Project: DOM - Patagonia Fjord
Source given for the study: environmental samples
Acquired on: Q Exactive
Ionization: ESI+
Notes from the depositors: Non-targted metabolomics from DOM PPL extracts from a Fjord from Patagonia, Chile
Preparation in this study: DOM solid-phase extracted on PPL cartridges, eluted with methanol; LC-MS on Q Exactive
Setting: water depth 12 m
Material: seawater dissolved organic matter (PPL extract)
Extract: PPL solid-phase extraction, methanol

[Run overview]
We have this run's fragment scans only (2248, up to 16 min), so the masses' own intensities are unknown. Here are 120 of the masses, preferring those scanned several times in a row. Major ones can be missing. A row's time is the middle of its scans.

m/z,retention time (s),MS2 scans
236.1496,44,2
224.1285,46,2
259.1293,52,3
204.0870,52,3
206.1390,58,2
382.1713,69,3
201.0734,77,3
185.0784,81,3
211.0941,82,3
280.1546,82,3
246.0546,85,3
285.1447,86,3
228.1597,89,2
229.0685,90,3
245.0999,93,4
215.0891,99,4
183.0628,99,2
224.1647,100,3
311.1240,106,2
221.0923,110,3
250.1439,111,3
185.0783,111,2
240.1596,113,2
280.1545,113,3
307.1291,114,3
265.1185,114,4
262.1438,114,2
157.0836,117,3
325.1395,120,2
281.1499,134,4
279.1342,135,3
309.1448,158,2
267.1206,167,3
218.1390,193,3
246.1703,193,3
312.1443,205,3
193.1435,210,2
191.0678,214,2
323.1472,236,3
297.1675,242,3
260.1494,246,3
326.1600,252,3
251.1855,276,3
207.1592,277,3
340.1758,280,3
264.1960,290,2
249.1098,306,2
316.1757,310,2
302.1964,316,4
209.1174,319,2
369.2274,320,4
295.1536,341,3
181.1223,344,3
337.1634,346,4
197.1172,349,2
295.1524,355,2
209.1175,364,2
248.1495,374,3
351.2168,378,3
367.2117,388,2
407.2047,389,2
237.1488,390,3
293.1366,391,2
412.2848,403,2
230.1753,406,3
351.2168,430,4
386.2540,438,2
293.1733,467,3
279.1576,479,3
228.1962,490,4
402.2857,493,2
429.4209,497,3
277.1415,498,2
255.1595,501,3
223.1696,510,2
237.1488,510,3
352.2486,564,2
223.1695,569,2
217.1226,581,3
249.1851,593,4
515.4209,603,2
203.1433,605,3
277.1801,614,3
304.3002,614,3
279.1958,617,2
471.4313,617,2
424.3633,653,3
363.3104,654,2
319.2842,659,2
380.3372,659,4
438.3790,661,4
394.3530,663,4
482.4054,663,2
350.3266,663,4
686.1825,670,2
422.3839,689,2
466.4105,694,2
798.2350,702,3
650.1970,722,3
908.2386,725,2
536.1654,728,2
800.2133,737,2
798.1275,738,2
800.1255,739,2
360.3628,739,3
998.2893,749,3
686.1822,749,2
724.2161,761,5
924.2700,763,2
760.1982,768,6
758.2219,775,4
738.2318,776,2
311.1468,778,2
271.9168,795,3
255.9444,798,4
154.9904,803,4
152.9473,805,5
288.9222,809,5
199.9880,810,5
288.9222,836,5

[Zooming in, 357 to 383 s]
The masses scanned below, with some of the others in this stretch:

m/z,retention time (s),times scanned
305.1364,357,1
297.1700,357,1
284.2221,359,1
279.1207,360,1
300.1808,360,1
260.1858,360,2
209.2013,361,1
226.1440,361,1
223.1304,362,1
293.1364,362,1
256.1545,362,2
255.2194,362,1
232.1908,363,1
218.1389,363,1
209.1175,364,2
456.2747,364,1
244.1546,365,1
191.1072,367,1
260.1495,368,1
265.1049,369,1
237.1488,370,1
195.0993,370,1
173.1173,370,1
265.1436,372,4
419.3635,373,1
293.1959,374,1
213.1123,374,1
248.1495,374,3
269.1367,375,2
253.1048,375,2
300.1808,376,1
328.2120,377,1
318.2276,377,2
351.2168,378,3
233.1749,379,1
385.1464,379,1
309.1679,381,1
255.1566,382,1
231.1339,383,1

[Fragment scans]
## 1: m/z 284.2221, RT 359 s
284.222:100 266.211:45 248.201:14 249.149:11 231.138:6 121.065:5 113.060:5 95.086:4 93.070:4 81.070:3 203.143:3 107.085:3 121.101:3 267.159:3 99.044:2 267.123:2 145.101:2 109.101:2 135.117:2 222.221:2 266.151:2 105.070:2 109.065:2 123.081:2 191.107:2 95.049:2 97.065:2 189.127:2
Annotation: Likely formula C16H29NO3 ([M+H]+, ion C16H30NO3+).
Peak assignments:
81.070 = C6H9+
93.070 = C7H9+
95.086 = C7H11+
99.044 = C5H7O2+
107.085 = C8H11+
109.101 = C8H13+
113.060 = C6H9O2+
121.065 = C8H9O+
135.117 = C10H15+
145.101 = C11H13+
203.143 = C14H19O+
222.221 = C15H28N+
248.201 = C16H26NO+
266.211 = C16H28NO2+
284.222 = precursor

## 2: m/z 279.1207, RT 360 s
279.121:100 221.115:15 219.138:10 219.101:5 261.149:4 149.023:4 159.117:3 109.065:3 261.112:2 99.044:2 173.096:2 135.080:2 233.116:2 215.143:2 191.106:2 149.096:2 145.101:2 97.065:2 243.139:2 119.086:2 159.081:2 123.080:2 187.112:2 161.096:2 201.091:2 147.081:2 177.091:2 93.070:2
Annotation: The ion is C13H20NaO5+. Another ion of the same compound would help confirm this.
Peak assignments:
93.070 = C7H9+
97.065 = C6H9O+
99.044 = C5H7O2+
109.065 = C7H9O+
119.086 = C9H11+
135.080 = C9H11O+
145.101 = C11H13+
147.081 = C10H11O+
149.023 = C8H5O3+
149.096 = C10H13O+
159.081 = C11H11O+
159.117 = C12H15+
161.096 = C11H13O+
173.096 = C12H13O+
177.091 = C11H13O2+
187.112 = C13H15O+
191.106 = C12H15O2+
201.091 = C13H13O2+
219.101 = C13H15O3+
221.115 = C11H18NaO3+
279.121 = precursor

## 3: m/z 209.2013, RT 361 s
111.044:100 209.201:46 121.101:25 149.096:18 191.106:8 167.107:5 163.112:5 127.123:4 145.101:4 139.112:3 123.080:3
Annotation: Ion formula probably C13H25N2+. This spectrum alone may not be enough to confirm it. Much of the strong signal is not assigned to this ion.

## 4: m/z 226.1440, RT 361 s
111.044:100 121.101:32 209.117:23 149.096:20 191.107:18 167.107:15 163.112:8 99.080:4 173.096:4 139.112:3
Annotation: The ion is C12H20NO3+.
Peak assignments:
99.080 = C6H11O+
111.044 = C6H7O2+
149.096 = C10H13O+
163.112 = C11H15O+
167.107 = C10H15O2+
191.107 = C12H15O2+
209.117 = C12H17O3+

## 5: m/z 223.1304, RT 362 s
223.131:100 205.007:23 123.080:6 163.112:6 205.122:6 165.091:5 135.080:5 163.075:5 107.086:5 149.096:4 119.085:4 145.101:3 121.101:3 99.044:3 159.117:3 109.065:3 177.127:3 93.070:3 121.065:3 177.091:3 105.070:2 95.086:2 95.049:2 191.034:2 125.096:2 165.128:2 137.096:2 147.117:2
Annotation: Ion formula probably C11H20NaO3+. This spectrum alone may not be enough to confirm it.
Peak assignments:
93.070 = C7H9+
95.049 = C6H7O+
95.086 = C7H11+
99.044 = C5H7O2+
105.070 = C8H9+
107.086 = C8H11+
109.065 = C7H9O+
119.085 = C9H11+
121.065 = C8H9O+
125.096 = C8H13O+
135.080 = C9H11O+
137.096 = C9H13O+
145.101 = C11H13+
147.117 = C11H15+
149.096 = C10H13O+
163.112 = C11H15O+
165.128 = C11H17O+
223.131 = precursor

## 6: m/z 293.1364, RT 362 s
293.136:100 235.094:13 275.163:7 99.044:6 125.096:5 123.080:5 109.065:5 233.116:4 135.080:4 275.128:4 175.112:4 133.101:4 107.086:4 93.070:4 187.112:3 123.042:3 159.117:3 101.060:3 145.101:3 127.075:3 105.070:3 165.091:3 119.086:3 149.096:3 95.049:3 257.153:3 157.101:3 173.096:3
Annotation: Fragments with one fitting formula: 159.117 C12H15+, 157.101 C12H13+, 149.096 C10H13O+, 135.080 C9H11O+, 133.101 C10H13+, 127.075 C7H11O2+, 125.096 C8H13O+, 119.086 C9H11+, 109.065 C7H9O+, 107.086 C8H11+, 105.070 C8H9+, 101.060 C5H9O2+, 99.044 C5H7O2+, 95.049 C6H7O+, 93.070 C7H9+. No confident formula. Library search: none.

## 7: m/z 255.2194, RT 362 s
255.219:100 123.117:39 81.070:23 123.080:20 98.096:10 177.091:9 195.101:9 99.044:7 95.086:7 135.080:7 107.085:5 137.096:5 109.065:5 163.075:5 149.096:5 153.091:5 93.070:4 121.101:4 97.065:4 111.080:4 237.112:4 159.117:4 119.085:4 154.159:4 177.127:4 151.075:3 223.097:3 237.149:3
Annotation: Fragments with one fitting formula: 154.159 C10H20N+, 98.096 C6H12N+. No confident formula. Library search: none.

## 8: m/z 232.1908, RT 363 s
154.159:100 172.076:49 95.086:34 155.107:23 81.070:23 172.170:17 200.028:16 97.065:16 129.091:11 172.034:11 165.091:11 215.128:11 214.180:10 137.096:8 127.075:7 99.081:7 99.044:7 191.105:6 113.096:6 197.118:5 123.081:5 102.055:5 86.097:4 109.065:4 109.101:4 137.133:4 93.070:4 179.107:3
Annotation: Likely formula C12H25NO3 ([M+H]+, ion C12H26NO3+).
Peak assignments:
81.070 = C6H9+
95.086 = C7H11+
97.065 = C6H9O+
99.044 = C5H7O2+
99.081 = C6H11O+
102.055 = C4H8NO2+
113.096 = C7H13O+
127.075 = C7H11O2+
129.091 = C7H13O2+
137.096 = C9H13O+
154.159 = C10H20N+
155.107 = C9H15O2+
172.170 = C10H22NO+
214.180 = C12H24NO2+

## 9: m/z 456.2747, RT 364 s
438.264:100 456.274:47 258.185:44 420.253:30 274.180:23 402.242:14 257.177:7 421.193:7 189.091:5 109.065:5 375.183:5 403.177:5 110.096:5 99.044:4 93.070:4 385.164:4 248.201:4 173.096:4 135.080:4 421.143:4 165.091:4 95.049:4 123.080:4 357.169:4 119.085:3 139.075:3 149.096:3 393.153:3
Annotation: The ion is C27H38NO5+.
Peak assignments:
93.070 = C7H9+
99.044 = C5H7O2+
109.065 = C7H9O+
110.096 = C7H12N+
189.091 = C12H13O2+
248.201 = C16H26NO+
258.185 = C17H24NO+
274.180 = C17H24NO2+
402.242 = C27H32NO2+
420.253 = C27H34NO3+
438.264 = C27H36NO4+
456.274 = precursor

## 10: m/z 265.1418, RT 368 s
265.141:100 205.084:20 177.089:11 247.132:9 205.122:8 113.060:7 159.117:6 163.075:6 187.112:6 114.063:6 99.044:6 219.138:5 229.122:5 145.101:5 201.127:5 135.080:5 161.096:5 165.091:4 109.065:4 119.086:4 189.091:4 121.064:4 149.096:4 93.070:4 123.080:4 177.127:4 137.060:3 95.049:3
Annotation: Likely formula C13H22O4 ([M+Na]+, ion C13H22NaO4+). Another ion of the same compound would help confirm this.
Peak assignments:
93.070 = C7H9+
95.049 = C6H7O+
99.044 = C5H7O2+
109.065 = C7H9O+
113.060 = C6H9O2+
119.086 = C9H11+
121.064 = C8H9O+
135.080 = C9H11O+
137.060 = C8H9O2+
145.101 = C11H13+
149.096 = C10H13O+
159.117 = C12H15+
161.096 = C11H13O+
163.075 = C10H11O2+
165.091 = C10H13O2+
177.089 = C9H14NaO2+
177.127 = C12H17O+
187.112 = C13H15O+
205.084 = C10H14NaO3+
205.122 = C13H17O2+
265.141 = precursor

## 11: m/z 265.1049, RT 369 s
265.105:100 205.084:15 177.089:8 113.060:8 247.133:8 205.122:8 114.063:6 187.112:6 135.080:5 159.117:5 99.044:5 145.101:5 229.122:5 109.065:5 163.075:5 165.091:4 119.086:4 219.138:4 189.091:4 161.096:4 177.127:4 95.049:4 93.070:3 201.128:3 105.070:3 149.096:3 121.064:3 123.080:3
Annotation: Likely formula C12H18O5 ([M+Na]+, ion C12H18NaO5+).
Peak assignments:
93.070 = C7H9+
95.049 = C6H7O+
99.044 = C5H7O2+
105.070 = C8H9+
109.065 = C7H9O+
113.060 = C6H9O2+
119.086 = C9H11+
121.064 = C8H9O+
135.080 = C9H11O+
145.101 = C11H13+
149.096 = C10H13O+
161.096 = C11H13O+
163.075 = C10H11O2+
165.091 = C10H13O2+
177.089 = C9H14NaO2+
189.091 = C12H13O2+
205.084 = C10H14NaO3+
265.105 = precursor

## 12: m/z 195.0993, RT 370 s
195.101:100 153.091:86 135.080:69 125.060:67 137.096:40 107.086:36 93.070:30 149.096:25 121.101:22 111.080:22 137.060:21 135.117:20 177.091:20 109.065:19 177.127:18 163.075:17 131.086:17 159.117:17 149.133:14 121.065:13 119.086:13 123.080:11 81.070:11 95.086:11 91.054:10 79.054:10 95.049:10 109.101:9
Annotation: Likely formula C9H16O3 ([M+Na]+, ion C9H16NaO3+). Another ion of the same compound would help confirm this.
Peak assignments:
79.054 = C6H7+
81.070 = C6H9+
91.054 = C7H7+
93.070 = C7H9+
95.049 = C6H7O+
95.086 = C7H11+
107.086 = C8H11+
109.065 = C7H9O+
109.101 = C8H13+
111.080 = C7H11O+
119.086 = C9H11+
121.065 = C8H9O+
125.060 = C7H9O2+
135.080 = C9H11O+
137.096 = C9H13O+
153.091 = C9H13O2+
195.101 = precursor

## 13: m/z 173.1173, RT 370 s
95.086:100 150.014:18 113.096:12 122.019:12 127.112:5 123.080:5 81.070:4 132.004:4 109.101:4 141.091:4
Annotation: The ion is C9H17O3+.
Peak assignments:
81.070 = C6H9+
95.086 = C7H11+
113.096 = C7H13O+
127.112 = C8H15O+

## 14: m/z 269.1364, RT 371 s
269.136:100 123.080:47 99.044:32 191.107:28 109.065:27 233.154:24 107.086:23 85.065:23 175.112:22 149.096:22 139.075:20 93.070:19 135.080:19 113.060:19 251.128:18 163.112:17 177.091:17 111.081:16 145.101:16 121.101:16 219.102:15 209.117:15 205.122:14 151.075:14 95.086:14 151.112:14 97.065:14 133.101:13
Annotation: Ion formula probably C12H22NaO5+. Another ion of the same compound would help confirm this.
Peak assignments:
85.065 = C5H9O+
93.070 = C7H9+
95.086 = C7H11+
97.065 = C6H9O+
99.044 = C5H7O2+
107.086 = C8H11+
109.065 = C7H9O+
111.081 = C7H11O+
113.060 = C6H9O2+
133.101 = C10H13+
135.080 = C9H11O+
139.075 = C8H11O2+
145.101 = C11H13+
149.096 = C10H13O+
151.075 = C9H11O2+
151.112 = C10H15O+
163.112 = C11H15O+
175.112 = C12H15O+
177.091 = C11H13O2+
191.107 = C12H15O2+
209.117 = C12H17O3+
269.136 = precursor

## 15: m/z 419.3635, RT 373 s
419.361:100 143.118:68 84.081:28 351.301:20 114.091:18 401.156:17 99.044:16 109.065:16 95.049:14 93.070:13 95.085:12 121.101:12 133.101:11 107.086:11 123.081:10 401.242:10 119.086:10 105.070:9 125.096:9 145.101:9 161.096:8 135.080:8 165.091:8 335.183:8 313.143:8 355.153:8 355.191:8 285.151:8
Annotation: Likely formula C26H46N2O2 ([M+H]+, ion C26H47N2O2+). This scan alone may not settle the call.
Peak assignments:
84.081 = C5H10N+
93.070 = C7H9+
95.049 = C6H7O+
95.085 = C7H11+
99.044 = C5H7O2+
105.070 = C8H9+
107.086 = C8H11+
109.065 = C7H9O+
114.091 = C6H12NO+
119.086 = C9H11+
125.096 = C8H13O+
133.101 = C10H13+
135.080 = C9H11O+
143.118 = C7H15N2O+
145.101 = C11H13+
161.096 = C11H13O+
165.091 = C10H13O2+
351.301 = C21H39N2O2+
419.361 = precursor

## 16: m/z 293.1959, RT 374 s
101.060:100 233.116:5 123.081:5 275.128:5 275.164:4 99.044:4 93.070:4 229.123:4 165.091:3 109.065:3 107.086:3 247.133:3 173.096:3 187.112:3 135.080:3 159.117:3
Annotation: Likely formula C14H28O6 ([M+H]+, ion C14H29O6+).
Peak assignments:
99.044 = C5H7O2+
101.060 = C5H9O2+

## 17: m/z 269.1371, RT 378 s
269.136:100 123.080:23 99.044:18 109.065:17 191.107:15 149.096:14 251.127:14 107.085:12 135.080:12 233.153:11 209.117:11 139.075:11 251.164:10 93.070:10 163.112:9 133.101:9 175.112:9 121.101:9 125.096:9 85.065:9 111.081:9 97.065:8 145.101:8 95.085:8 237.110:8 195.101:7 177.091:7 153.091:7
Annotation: Ion formula probably C12H22NaO5+. Another ion of the same compound would help confirm this.
Peak assignments:
85.065 = C5H9O+
93.070 = C7H9+
95.085 = C7H11+
97.065 = C6H9O+
99.044 = C5H7O2+
107.085 = C8H11+
109.065 = C7H9O+
111.081 = C7H11O+
125.096 = C8H13O+
133.101 = C10H13+
135.080 = C9H11O+
139.075 = C8H11O2+
145.101 = C11H13+
149.096 = C10H13O+
153.091 = C9H13O2+
163.112 = C11H15O+
175.112 = C12H15O+
177.091 = C11H13O2+
191.107 = C12H15O2+
195.101 = C11H15O3+
209.117 = C12H17O3+
237.110 = C11H18NaO4+
269.136 = precursor

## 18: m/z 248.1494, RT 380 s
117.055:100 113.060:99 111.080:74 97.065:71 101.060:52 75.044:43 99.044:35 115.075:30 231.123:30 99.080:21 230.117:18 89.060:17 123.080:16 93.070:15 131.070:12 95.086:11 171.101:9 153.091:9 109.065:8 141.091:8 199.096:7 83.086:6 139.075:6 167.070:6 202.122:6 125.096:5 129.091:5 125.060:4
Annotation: Likely formula C11H18O5 ([M+NH4]+, ion C11H22NO5+).
Peak assignments:
75.044 = C3H7O2+
83.086 = C6H11+
89.060 = C4H9O2+
93.070 = C7H9+
95.086 = C7H11+
97.065 = C6H9O+
99.044 = C5H7O2+
99.080 = C6H11O+
101.060 = C5H9O2+
109.065 = C7H9O+
111.080 = C7H11O+
113.060 = C6H9O2+
115.075 = C6H11O2+
117.055 = C5H9O3+
125.060 = C7H9O2+
125.096 = C8H13O+
129.091 = C7H13O2+
131.070 = C6H11O3+
139.075 = C8H11O2+
141.091 = C8H13O2+
153.091 = C9H13O2+
167.070 = C9H11O3+
171.101 = C9H15O3+
199.096 = C10H15O4+
231.123 = C11H19O5+

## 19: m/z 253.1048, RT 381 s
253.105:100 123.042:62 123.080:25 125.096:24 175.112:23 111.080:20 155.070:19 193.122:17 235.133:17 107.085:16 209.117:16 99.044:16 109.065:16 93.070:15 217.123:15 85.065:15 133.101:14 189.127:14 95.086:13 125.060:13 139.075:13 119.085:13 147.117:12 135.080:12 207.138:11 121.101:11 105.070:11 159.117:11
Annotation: Appears at about the same time as scan 18, and the two masses fit one molecule, C11H18O5, as [M+NH4]+ there and [M+Na]+ here. The ion is then C11H18NaO5+.
Peak assignments:
85.065 = C5H9O+
93.070 = C7H9+
95.086 = C7H11+
99.044 = C5H7O2+
105.070 = C8H9+
107.085 = C8H11+
109.065 = C7H9O+
111.080 = C7H11O+
119.085 = C9H11+
123.042 = C5H8NaO2+
125.060 = C7H9O2+
125.096 = C8H13O+
133.101 = C10H13+
135.080 = C9H11O+
139.075 = C8H11O2+
155.070 = C8H11O3+
253.105 = precursor

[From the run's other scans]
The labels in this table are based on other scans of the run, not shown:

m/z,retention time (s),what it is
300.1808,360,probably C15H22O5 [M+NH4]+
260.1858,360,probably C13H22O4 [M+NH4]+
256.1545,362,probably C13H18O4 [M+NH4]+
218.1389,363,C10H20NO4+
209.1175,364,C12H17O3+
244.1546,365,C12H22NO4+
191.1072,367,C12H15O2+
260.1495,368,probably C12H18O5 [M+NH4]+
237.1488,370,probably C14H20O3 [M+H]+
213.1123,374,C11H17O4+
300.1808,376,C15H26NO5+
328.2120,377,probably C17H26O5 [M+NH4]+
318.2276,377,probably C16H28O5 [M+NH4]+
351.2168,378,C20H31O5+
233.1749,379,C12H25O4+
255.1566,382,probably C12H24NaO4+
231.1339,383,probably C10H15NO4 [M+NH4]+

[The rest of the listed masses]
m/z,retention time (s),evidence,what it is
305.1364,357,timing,probably [M+Na]+ of the molecule that gives 300.1808 (C15H22O5)
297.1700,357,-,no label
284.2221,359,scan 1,probably C16H29NO3 [M+H]+
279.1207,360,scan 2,probably C13H20NaO5+
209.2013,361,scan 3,tentatively C13H25N2+ (the spectrum may be mixed)
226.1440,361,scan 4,C12H20NO3+
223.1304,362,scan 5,tentatively C11H20NaO3+
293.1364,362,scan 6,no label
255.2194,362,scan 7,no label
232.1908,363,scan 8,probably C12H25NO3 [M+H]+
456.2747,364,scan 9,C27H38NO5+
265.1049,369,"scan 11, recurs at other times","probably C12H18O5 [M+Na]+ (perhaps background, or a peak's tail)"
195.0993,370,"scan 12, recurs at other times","probably C9H16O3 [M+Na]+ (perhaps background, or a peak's tail)"
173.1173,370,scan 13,C9H17O3+
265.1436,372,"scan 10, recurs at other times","probably C13H22O4 [M+Na]+ (perhaps background, or a peak's tail)"
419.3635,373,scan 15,probably C26H46N2O2 [M+H]+
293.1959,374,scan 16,probably C14H28O6 [M+H]+
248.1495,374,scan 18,probably C11H18O5 [M+NH4]+
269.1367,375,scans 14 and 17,tentatively C12H22NaO5+
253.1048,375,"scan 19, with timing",probably [M+Na]+ of the molecule that gives 248.1495 (C11H18O5)
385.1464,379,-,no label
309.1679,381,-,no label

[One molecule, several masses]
- At 360 s, 2 masses probably come from one molecule, C15H22O5: 300.1808 [M+NH4]+ and 305.1364 [M+Na]+.
- At 374 s, 2 masses probably come from one molecule, C11H18O5: 248.1495 [M+NH4]+ and 253.1048 [M+Na]+.